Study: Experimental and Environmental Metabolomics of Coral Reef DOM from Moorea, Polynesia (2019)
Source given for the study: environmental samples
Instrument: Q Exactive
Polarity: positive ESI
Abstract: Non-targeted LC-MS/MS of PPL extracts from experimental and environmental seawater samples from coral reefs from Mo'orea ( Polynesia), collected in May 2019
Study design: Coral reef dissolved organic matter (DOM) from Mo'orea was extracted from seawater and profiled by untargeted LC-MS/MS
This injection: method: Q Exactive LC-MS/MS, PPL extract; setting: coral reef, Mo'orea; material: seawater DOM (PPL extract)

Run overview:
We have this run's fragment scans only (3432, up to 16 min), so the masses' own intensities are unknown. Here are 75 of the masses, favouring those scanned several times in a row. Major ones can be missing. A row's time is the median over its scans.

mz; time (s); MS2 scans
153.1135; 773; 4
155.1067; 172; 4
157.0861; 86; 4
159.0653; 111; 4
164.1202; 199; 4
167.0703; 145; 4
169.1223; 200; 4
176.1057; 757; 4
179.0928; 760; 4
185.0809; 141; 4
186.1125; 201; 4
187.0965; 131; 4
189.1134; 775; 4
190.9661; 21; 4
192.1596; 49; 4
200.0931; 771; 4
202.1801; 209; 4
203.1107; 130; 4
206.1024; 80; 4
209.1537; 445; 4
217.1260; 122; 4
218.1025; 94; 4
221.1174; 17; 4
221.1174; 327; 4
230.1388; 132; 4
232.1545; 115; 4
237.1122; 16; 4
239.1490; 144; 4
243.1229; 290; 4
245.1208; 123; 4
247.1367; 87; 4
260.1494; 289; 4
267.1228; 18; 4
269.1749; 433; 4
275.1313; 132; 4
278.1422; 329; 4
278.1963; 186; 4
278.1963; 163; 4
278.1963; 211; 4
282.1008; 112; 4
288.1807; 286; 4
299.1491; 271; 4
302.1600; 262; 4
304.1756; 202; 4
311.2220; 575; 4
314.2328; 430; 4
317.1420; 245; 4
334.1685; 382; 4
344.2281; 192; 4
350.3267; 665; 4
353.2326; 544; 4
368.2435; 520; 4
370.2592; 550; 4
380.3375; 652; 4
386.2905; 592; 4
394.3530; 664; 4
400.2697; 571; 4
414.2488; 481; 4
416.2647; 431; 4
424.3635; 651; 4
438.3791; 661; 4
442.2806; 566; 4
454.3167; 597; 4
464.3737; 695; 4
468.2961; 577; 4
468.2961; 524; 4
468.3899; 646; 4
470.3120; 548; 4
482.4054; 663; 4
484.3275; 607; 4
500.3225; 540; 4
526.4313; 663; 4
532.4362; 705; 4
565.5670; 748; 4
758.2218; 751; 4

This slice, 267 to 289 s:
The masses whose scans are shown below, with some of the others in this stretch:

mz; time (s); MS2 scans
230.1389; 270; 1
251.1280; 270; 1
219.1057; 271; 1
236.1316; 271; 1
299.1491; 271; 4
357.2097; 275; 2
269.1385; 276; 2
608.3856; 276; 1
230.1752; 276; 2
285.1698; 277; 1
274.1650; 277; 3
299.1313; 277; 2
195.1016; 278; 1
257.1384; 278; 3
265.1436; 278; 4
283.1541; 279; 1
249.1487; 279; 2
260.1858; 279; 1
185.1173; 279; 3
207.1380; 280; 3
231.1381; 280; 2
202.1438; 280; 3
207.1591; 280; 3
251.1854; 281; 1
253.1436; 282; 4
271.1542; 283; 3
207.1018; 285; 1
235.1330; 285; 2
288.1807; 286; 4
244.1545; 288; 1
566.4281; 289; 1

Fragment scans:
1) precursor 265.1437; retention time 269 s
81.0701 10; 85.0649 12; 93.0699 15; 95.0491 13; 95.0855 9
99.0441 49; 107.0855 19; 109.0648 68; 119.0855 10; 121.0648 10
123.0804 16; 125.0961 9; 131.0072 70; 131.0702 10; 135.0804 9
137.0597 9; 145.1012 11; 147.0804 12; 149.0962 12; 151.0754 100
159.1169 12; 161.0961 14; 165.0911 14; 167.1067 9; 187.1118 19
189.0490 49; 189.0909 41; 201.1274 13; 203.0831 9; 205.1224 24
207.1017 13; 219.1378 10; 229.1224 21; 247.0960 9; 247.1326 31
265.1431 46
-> Composition C15H21O4+; not identified further. (p = 1.00).
Assigned peaks:
  265.1431: C15H21O4+ (precursor)
  247.1326: C15H19O3+ loss of H2O
  229.1224: C15H17O2+ loss of 2 H2O
  219.1378: C14H19O2+ loss of CH2O2
  207.1017: C12H15O3+ loss of C3H6O
  205.1224: C13H17O2+ loss of C2H4O2
  201.1274: C14H17O+ loss of CH2O2 + H2O
  189.0909: C12H13O2+ loss of C3H8O2
  187.1118: C13H15O+ loss of C2H6O3
  161.0961: C11H13O+ loss of C4H8O3
  159.1169: C12H15+ loss of C3H6O4
  151.0754: C9H11O2+ loss of C6H10O2
  147.0804: C10H11O+ loss of C5H10O3
  137.0597: C8H9O2+ loss of C7H12O2
  131.0702: C6H11O3+ loss of C9H10O
  119.0855: C9H11+ loss of C6H10O4
  109.0648: C7H9O+ loss of C8H12O3
  107.0855: C8H11+ loss of C7H10O4
  99.0441: C5H7O2+ loss of C10H14O2
  95.0855: C7H11+ loss of C8H10O4
  95.0491: C6H7O+ loss of C9H14O3
  93.0699: C7H9+ loss of C8H12O4
  85.0649: C5H9O+ loss of C10H12O3
  81.0701: C6H9+ loss of C9H12O4

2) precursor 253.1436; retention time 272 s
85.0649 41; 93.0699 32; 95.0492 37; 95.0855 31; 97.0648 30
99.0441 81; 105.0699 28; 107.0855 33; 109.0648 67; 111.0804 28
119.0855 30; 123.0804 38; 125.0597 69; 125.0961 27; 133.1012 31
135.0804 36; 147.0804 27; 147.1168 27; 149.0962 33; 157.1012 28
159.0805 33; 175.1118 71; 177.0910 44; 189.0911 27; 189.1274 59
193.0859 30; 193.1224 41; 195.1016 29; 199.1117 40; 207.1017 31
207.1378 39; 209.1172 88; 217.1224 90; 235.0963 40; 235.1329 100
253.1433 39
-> Composition C14H21O4+; not identified further. (p = 1.00).
Assigned peaks:
  253.1433: C14H21O4+ (precursor)
  235.1329: C14H19O3+ loss of H2O
  217.1224: C14H17O2+ loss of 2 H2O
  209.1172: C12H17O3+ loss of C2H4O
  207.1378: C13H19O2+ loss of CH2O2
  207.1017: C12H15O3+ loss of C2H6O
  199.1117: C14H15O+ loss of 3 H2O
  195.1016: C11H15O3+ loss of C3H6O
  193.1224: C12H17O2+ loss of C2H4O2
  193.0859: C11H13O3+ loss of C3H8O
  189.1274: C13H17O+ loss of CH2O2 + H2O
  189.0911: C12H13O2+
  177.0910: C11H13O2+ loss of C3H8O2
  175.1118: C12H15O+ loss of C2H6O3
  159.0805: C11H11O+
  157.1012: C12H13+
  147.1168: C11H15+ loss of C3H6O4
  147.0804: C10H11O+ loss of C4H10O3
  119.0855: C9H11+ loss of C5H10O4
  111.0804: C7H11O+ loss of C7H10O3
  109.0648: C7H9O+ loss of C7H12O3
  107.0855: C8H11+ loss of C6H10O4
  105.0699: C8H9+ loss of C6H12O4
  99.0441: C5H7O2+ loss of C9H14O2
  97.0648: C6H9O+ loss of C8H12O3
  95.0855: C7H11+ loss of C7H10O4
  95.0492: C6H7O+ loss of C8H14O3
  93.0699: C7H9+ loss of C7H12O4
  85.0649: C5H9O+ loss of C9H12O3

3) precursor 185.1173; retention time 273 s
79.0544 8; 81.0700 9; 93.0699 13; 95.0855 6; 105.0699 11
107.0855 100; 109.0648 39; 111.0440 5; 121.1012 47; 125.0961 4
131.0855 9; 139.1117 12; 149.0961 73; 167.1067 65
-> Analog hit: Loliolide | CC1(C)CC(O)CC2(C)OC(=O)C=C12 | [M+H]+ | delta -12.0000 | -C. So [M+H]+ of C10H16O3. The scaffold is a hypothesis.
Assigned peaks:
  139.1117: C9H15O+ loss of CH2O2
  131.0855: C10H11+ loss of 3 H2O
  111.0440: C6H7O2+ loss of C4H10O
  109.0648: C7H9O+ loss of C3H8O2
  107.0855: C8H11+ loss of C2H6O3
  105.0699: C8H9+
  95.0855: C7H11+ loss of C3H6O3
  93.0699: C7H9+ loss of C3H8O3
  81.0700: C6H9+ loss of C4H8O3
  79.0544: C6H7+ loss of C4H10O3

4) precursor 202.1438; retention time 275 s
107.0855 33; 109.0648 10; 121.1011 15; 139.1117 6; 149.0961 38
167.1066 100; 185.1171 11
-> Likely formula C10H16O3 ([M+NH4]+, ion C10H20NO3+). (p = 0.99). Class: Lactones.
Possible structures for C10H16O3 [M+NH4]+ (probability):
  CC(=O)CCCCC1CCC(=O)O1 (in silico), p=17%
  CC(=O)CCC1CC(=O)OC1(C)C, p=3%
  6,6-dimethyl-5-(2-oxopropyl)oxan-2-one, CC(=O)CC1CCC(=O)OC1(C)C, p=3%
  none of these, p=77%
Assigned peaks:
  185.1171: C10H17O3+ loss of NH3
  139.1117: C9H15O+ loss of CH5NO2
  109.0648: C7H9O+
  107.0855: C8H11+

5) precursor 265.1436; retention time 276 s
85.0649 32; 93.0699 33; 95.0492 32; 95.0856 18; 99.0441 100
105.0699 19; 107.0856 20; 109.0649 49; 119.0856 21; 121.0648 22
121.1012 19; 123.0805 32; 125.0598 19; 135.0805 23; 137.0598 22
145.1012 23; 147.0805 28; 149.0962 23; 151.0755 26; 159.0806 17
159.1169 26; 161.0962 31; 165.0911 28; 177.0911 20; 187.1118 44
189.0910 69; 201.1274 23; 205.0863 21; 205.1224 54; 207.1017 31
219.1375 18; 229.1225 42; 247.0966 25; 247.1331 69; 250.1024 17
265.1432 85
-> Composition C15H21O4+; not identified further. (p = 1.00).
Assigned peaks:
  265.1432: C15H21O4+ (precursor)
  247.1331: C15H19O3+ loss of H2O
  229.1225: C15H17O2+ loss of 2 H2O
  219.1375: C14H19O2+ loss of CH2O2
  207.1017: C12H15O3+ loss of C3H6O
  205.1224: C13H17O2+ loss of C2H4O2
  205.0863: C12H13O3+ loss of C3H8O
  201.1274: C14H17O+ loss of CH2O2 + H2O
  189.0910: C12H13O2+ loss of C3H8O2
  187.1118: C13H15O+ loss of C2H6O3
  177.0911: C11H13O2+ loss of C4H8O2
  161.0962: C11H13O+ loss of C4H8O3
  159.1169: C12H15+ loss of C3H6O4
  159.0806: C11H11O+ loss of C4H10O3
  151.0755: C9H11O2+ loss of C6H10O2
  147.0805: C10H11O+ loss of C5H10O3
  137.0598: C8H9O2+ loss of C7H12O2
  119.0856: C9H11+ loss of C6H10O4
  109.0649: C7H9O+ loss of C8H12O3
  107.0856: C8H11+ loss of C7H10O4
  105.0699: C8H9+ loss of C7H12O4
  99.0441: C5H7O2+ loss of C10H14O2
  95.0856: C7H11+ loss of C8H10O4
  95.0492: C6H7O+ loss of C9H14O3
  93.0699: C7H9+ loss of C8H12O4
  85.0649: C5H9O+ loss of C10H12O3

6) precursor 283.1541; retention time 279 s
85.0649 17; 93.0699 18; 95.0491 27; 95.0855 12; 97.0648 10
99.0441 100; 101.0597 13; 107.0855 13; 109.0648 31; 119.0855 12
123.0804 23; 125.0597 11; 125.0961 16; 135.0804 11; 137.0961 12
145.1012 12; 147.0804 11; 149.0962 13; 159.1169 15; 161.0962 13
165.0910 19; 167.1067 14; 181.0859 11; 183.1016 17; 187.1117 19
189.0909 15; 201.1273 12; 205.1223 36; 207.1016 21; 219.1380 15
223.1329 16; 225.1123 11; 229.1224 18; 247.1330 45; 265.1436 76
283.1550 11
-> Composition C15H23O5+; not identified further. (p = 1.00).
Assigned peaks:
  283.1550: C15H23O5+ (precursor)
  265.1436: C15H21O4+ loss of H2O
  247.1330: C15H19O3+ loss of 2 H2O
  229.1224: C15H17O2+ loss of 3 H2O
  225.1123: C12H17O4+ loss of C3H6O
  223.1329: C13H19O3+ loss of C2H4O2
  219.1380: C14H19O2+ loss of CH2O2 + H2O
  207.1016: C12H15O3+ loss of C3H8O2
  205.1223: C13H17O2+ loss of C2H6O3
  201.1273: C14H17O+
  189.0909: C12H13O2+
  187.1117: C13H15O+
  183.1016: C10H15O3+ loss of C5H8O2
  181.0859: C10H13O3+ loss of C5H10O2
  161.0962: C11H13O+ loss of C4H10O4
  159.1169: C12H15+ loss of C3H8O5
  147.0804: C10H11O+ loss of C5H12O4
  119.0855: C9H11+ loss of C6H12O5
  109.0648: C7H9O+ loss of C8H14O4
  107.0855: C8H11+ loss of C7H12O5
  101.0597: C5H9O2+ loss of C10H14O3
  99.0441: C5H7O2+ loss of C10H16O3
  97.0648: C6H9O+ loss of C9H14O4
  95.0855: C7H11+ loss of C8H12O5
  95.0491: C6H7O+ loss of C9H16O4
  93.0699: C7H9+ loss of C8H14O5
  85.0649: C5H9O+ loss of C10H14O4

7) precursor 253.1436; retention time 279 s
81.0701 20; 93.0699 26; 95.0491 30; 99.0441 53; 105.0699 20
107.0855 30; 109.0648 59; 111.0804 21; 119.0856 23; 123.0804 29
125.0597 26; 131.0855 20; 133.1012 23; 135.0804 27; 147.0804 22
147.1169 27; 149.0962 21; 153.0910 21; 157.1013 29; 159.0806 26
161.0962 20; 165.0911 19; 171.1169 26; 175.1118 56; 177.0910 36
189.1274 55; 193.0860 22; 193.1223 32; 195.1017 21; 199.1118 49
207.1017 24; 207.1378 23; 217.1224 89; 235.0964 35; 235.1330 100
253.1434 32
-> Composition C14H21O4+; not identified further. (p = 1.00).
Assigned peaks:
  253.1434: C14H21O4+ (precursor)
  235.1330: C14H19O3+ loss of H2O
  217.1224: C14H17O2+ loss of 2 H2O
  207.1378: C13H19O2+ loss of CH2O2
  207.1017: C12H15O3+ loss of C2H6O
  199.1118: C14H15O+ loss of 3 H2O
  195.1017: C11H15O3+ loss of C3H6O
  193.1223: C12H17O2+ loss of C2H4O2
  193.0860: C11H13O3+ loss of C3H8O
  189.1274: C13H17O+ loss of CH2O2 + H2O
  177.0910: C11H13O2+ loss of C3H8O2
  175.1118: C12H15O+ loss of C2H6O3
  171.1169: C13H15+
  161.0962: C11H13O+ loss of C3H8O3
  159.0806: C11H11O+
  157.1013: C12H13+
  147.1169: C11H15+ loss of C3H6O4
  147.0804: C10H11O+ loss of C4H10O3
  131.0855: C10H11+ loss of C4H10O4
  119.0856: C9H11+ loss of C5H10O4
  111.0804: C7H11O+ loss of C7H10O3
  109.0648: C7H9O+ loss of C7H12O3
  107.0855: C8H11+ loss of C6H10O4
  105.0699: C8H9+ loss of C6H12O4
  99.0441: C5H7O2+ loss of C9H14O2
  95.0491: C6H7O+ loss of C8H14O3
  93.0699: C7H9+ loss of C7H12O4
  81.0701: C6H9+ loss of C8H12O4

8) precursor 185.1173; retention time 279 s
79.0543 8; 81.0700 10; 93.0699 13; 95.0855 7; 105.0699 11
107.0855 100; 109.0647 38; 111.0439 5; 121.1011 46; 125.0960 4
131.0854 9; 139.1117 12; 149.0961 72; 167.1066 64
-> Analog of Loliolide (CC1(C)CC(O)CC2(C)OC(=O)C=C12); mass difference -12.0000, -C. Likely C10H16O3, observed as [M+H]+. The scaffold is a hypothesis.
Assigned peaks:
  139.1117: C9H15O+ loss of CH2O2
  131.0854: C10H11+ loss of 3 H2O
  111.0439: C6H7O2+ loss of C4H10O
  109.0647: C7H9O+ loss of C3H8O2
  107.0855: C8H11+ loss of C2H6O3
  105.0699: C8H9+
  95.0855: C7H11+ loss of C3H6O3
  93.0699: C7H9+ loss of C3H8O3
  81.0700: C6H9+ loss of C4H8O3
  79.0543: C6H7+ loss of C4H10O3

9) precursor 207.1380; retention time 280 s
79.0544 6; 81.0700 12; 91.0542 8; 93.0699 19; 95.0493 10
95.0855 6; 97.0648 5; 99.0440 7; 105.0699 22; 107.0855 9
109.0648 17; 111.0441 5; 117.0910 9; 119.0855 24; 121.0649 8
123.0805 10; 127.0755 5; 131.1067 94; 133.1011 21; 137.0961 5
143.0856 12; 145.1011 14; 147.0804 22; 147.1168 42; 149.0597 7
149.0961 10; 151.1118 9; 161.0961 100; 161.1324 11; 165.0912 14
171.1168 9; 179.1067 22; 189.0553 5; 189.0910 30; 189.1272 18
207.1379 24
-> Composition C13H19O2+; not identified further. (p = 1.00).
Assigned peaks:
  207.1379: C13H19O2+ (precursor)
  189.1272: C13H17O+ loss of H2O
  179.1067: C11H15O2+ loss of C2H4
  171.1168: C13H15+ loss of 2 H2O
  161.1324: C12H17+ loss of CH2O2
  161.0961: C11H13O+ loss of C2H6O
  151.1118: C10H15O+ loss of C3H4O
  149.0597: C9H9O2+ loss of C4H10
  147.1168: C11H15+ loss of C2H4O2
  147.0804: C10H11O+ loss of C3H8O
  143.0856: C11H11+
  131.1067: C7H15O2+ loss of C6H4
  119.0855: C9H11+ loss of C4H8O2
  117.0910: C6H13O2+ loss of C7H6
  111.0441: C6H7O2+ loss of C7H12
  109.0648: C7H9O+ loss of C6H10O
  107.0855: C8H11+ loss of C5H8O2
  105.0699: C8H9+ loss of C5H10O2
  99.0440: C5H7O2+ loss of C8H12
  97.0648: C6H9O+ loss of C7H10O
  95.0855: C7H11+ loss of C6H8O2
  95.0493: C6H7O+ loss of C7H12O
  93.0699: C7H9+ loss of C6H10O2
  91.0542: C7H7+ loss of C6H12O2
  81.0700: C6H9+ loss of C7H10O2
  79.0544: C6H7+ loss of C7H12O2

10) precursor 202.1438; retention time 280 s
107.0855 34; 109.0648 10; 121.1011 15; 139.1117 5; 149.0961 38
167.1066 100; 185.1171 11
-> Likely formula C10H16O3 ([M+NH4]+, ion C10H20NO3+). (p = 0.99). Class: Lactones.
Possible structures for C10H16O3 [M+NH4]+ (probability):
  CC(=O)CCCCC1CCC(=O)O1 (in silico), p=17%
  CC(=O)CCC1CC(=O)OC1(C)C, p=3%
  6,6-dimethyl-5-(2-oxopropyl)oxan-2-one, CC(=O)CC1CCC(=O)OC1(C)C, p=3%
  none of these, p=77%
Assigned peaks:
  185.1171: C10H17O3+ loss of NH3
  139.1117: C9H15O+ loss of CH5NO2
  109.0648: C7H9O+
  107.0855: C8H11+

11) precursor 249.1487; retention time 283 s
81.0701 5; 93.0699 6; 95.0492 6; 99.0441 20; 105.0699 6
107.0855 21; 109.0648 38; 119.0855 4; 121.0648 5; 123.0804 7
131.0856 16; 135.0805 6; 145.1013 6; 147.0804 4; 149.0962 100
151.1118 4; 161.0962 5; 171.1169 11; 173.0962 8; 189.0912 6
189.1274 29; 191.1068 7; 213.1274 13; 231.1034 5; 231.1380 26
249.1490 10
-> Composition C15H21O3+; not identified further. (p = 1.00).
Assigned peaks:
  249.1490: C15H21O3+ (precursor)
  231.1380: C15H19O2+ loss of H2O
  213.1274: C15H17O+ loss of 2 H2O
  191.1068: C12H15O2+ loss of C3H6O
  189.1274: C13H17O+ loss of C2H4O2
  189.0912: C12H13O2+ loss of C3H8O
  173.0962: C12H13O+ loss of C3H8O2
  171.1169: C13H15+ loss of C2H6O3
  161.0962: C11H13O+ loss of C4H8O2
  151.1118: C10H15O+ loss of C5H6O2
  147.0804: C10H11O+ loss of C5H10O2
  131.0856: C10H11+ loss of C5H10O3
  119.0855: C9H11+ loss of C6H10O3
  109.0648: C7H9O+ loss of C8H12O2
  107.0855: C8H11+ loss of C7H10O3
  105.0699: C8H9+ loss of C7H12O3
  99.0441: C5H7O2+ loss of C10H14O
  95.0492: C6H7O+ loss of C9H14O2
  93.0699: C7H9+ loss of C8H12O3
  81.0701: C6H9+ loss of C9H12O3

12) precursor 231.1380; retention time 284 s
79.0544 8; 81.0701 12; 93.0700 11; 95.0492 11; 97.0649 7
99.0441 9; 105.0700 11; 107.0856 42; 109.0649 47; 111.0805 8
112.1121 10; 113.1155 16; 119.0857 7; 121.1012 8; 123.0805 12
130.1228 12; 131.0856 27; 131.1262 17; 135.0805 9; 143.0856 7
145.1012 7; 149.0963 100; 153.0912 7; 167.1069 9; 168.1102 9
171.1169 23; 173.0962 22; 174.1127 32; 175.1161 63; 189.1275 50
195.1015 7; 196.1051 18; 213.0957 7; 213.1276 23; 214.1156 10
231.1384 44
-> Composition C15H19O2+; not identified further. (p = 0.99).
Assigned peaks:
  231.1384: C15H19O2+ (precursor)
  213.1276: C15H17O+ loss of H2O
  189.1275: C13H17O+ loss of C2H2O
  173.0962: C12H13O+ loss of C3H6O
  171.1169: C13H15+ loss of C2H4O2
  143.0856: C11H11+ loss of C4H8O2
  131.0856: C10H11+ loss of C5H8O2
  119.0857: C9H11+ loss of C6H8O2
  111.0805: C7H11O+ loss of C8H8O
  109.0649: C7H9O+ loss of C8H10O
  107.0856: C8H11+ loss of C7H8O2
  105.0700: C8H9+ loss of C7H10O2
  99.0441: C5H7O2+ loss of C10H12
  97.0649: C6H9O+ loss of C9H10O
  95.0492: C6H7O+ loss of C9H12O
  93.0700: C7H9+ loss of C8H10O2
  81.0701: C6H9+ loss of C9H10O2
  79.0544: C6H7+ loss of C9H12O2

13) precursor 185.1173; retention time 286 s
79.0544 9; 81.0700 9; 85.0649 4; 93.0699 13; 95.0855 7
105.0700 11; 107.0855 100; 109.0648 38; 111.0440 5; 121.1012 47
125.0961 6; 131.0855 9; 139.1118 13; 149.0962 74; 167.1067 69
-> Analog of Loliolide (CC1(C)CC(O)CC2(C)OC(=O)C=C12); mass difference -12.0000, -C. That gives C10H16O3 ([M+H]+). Treat the relationship as a lead only.
Assigned peaks:
  139.1118: C9H15O+ loss of CH2O2
  131.0855: C10H11+ loss of 3 H2O
  111.0440: C6H7O2+ loss of C4H10O
  109.0648: C7H9O+ loss of C3H8O2
  107.0855: C8H11+ loss of C2H6O3
  105.0700: C8H9+
  95.0855: C7H11+ loss of C3H6O3
  93.0699: C7H9+ loss of C3H8O3
  81.0700: C6H9+ loss of C4H8O3
  79.0544: C6H7+ loss of C4H10O3

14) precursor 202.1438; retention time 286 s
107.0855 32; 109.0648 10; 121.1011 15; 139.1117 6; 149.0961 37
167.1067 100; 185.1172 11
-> Likely formula C10H16O3 ([M+NH4]+, ion C10H20NO3+). (p = 0.99). Class: Lactones.
Possible structures for C10H16O3 [M+NH4]+ (probability):
  CC(=O)CCCCC1CCC(=O)O1 (in silico), p=17%
  CC(=O)CCC1CC(=O)OC1(C)C, p=3%
  6,6-dimethyl-5-(2-oxopropyl)oxan-2-one, CC(=O)CC1CCC(=O)OC1(C)C, p=3%
  none of these, p=77%
Assigned peaks:
  185.1172: C10H17O3+ loss of NH3
  139.1117: C9H15O+ loss of CH5NO2
  109.0648: C7H9O+
  107.0855: C8H11+

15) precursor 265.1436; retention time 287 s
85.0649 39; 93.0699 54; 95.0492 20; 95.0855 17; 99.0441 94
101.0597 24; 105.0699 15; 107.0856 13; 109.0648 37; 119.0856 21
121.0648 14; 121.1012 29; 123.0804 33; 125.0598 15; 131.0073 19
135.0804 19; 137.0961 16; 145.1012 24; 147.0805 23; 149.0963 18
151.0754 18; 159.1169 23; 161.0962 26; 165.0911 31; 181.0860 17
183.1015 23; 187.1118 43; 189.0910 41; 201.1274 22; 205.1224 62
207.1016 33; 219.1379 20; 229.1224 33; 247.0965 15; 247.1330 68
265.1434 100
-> Composition C15H21O4+; not identified further. (p = 1.00).
Assigned peaks:
  265.1434: C15H21O4+ (precursor)
  247.1330: C15H19O3+ loss of H2O
  229.1224: C15H17O2+ loss of 2 H2O
  219.1379: C14H19O2+ loss of CH2O2
  207.1016: C12H15O3+ loss of C3H6O
  205.1224: C13H17O2+ loss of C2H4O2
  201.1274: C14H17O+ loss of CH2O2 + H2O
  189.0910: C12H13O2+ loss of C3H8O2
  187.1118: C13H15O+ loss of C2H6O3
  183.1015: C10H15O3+ loss of C5H6O
  181.0860: C10H13O3+ loss of C5H8O
  161.0962: C11H13O+ loss of C4H8O3
  159.1169: C12H15+ loss of C3H6O4
  151.0754: C9H11O2+ loss of C6H10O2
  147.0805: C10H11O+ loss of C5H10O3
  119.0856: C9H11+ loss of C6H10O4
  109.0648: C7H9O+ loss of C8H12O3
  107.0856: C8H11+ loss of C7H10O4
  105.0699: C8H9+ loss of C7H12O4
  101.0597: C5H9O2+ loss of C10H12O2
  99.0441: C5H7O2+ loss of C10H14O2
  95.0855: C7H11+ loss of C8H10O4
  95.0492: C6H7O+ loss of C9H14O3
  93.0699: C7H9+ loss of C8H12O4
  85.0649: C5H9O+ loss of C10H12O3

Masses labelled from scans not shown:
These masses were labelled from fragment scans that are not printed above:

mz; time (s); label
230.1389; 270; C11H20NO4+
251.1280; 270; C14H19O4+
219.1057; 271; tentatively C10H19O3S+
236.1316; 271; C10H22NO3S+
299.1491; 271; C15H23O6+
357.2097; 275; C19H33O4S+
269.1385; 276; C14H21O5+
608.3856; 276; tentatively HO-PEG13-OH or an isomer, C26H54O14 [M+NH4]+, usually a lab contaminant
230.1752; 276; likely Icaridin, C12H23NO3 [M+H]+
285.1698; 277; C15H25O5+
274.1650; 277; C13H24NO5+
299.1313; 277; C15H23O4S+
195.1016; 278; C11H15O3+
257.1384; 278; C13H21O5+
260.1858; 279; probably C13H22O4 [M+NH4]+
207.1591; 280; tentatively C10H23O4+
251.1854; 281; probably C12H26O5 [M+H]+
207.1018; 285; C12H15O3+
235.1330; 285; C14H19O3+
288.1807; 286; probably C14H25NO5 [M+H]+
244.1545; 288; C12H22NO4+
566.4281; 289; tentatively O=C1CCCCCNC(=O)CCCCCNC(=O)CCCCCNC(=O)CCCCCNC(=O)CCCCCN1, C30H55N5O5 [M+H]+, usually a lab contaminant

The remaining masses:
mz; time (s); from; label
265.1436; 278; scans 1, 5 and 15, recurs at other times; C15H21O4+ (perhaps background, or a peak's tail)
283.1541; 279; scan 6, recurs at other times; C15H23O5+ (perhaps background, or a peak's tail)
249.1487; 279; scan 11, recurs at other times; C15H21O3+ (perhaps background, or a peak's tail)
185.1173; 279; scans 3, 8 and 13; probably C10H16O3 [M+H]+
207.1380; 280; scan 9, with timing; probably [M+H-2H2O]+ of the molecule that gives 260.1858 (C13H22O4)
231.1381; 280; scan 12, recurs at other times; C15H19O2+ (perhaps background, or a peak's tail)
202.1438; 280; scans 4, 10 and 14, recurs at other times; probably C10H16O3 [M+NH4]+ (perhaps background, or a peak's tail)
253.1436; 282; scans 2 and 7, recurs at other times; C14H21O4+ (perhaps background, or a peak's tail)
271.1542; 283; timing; probably [M+H-NH3]+ of the molecule that gives 288.1807 (C14H25NO5)

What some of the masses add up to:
- At 279 s, 2 masses probably come from one molecule, C13H22O4: 260.1858 [M+NH4]+ and 207.1380 [M+H-2H2O]+.
- At 286 s, 2 masses probably come from one molecule, C14H25NO5: 288.1807 [M+H]+ and 271.1542 [M+H-NH3]+.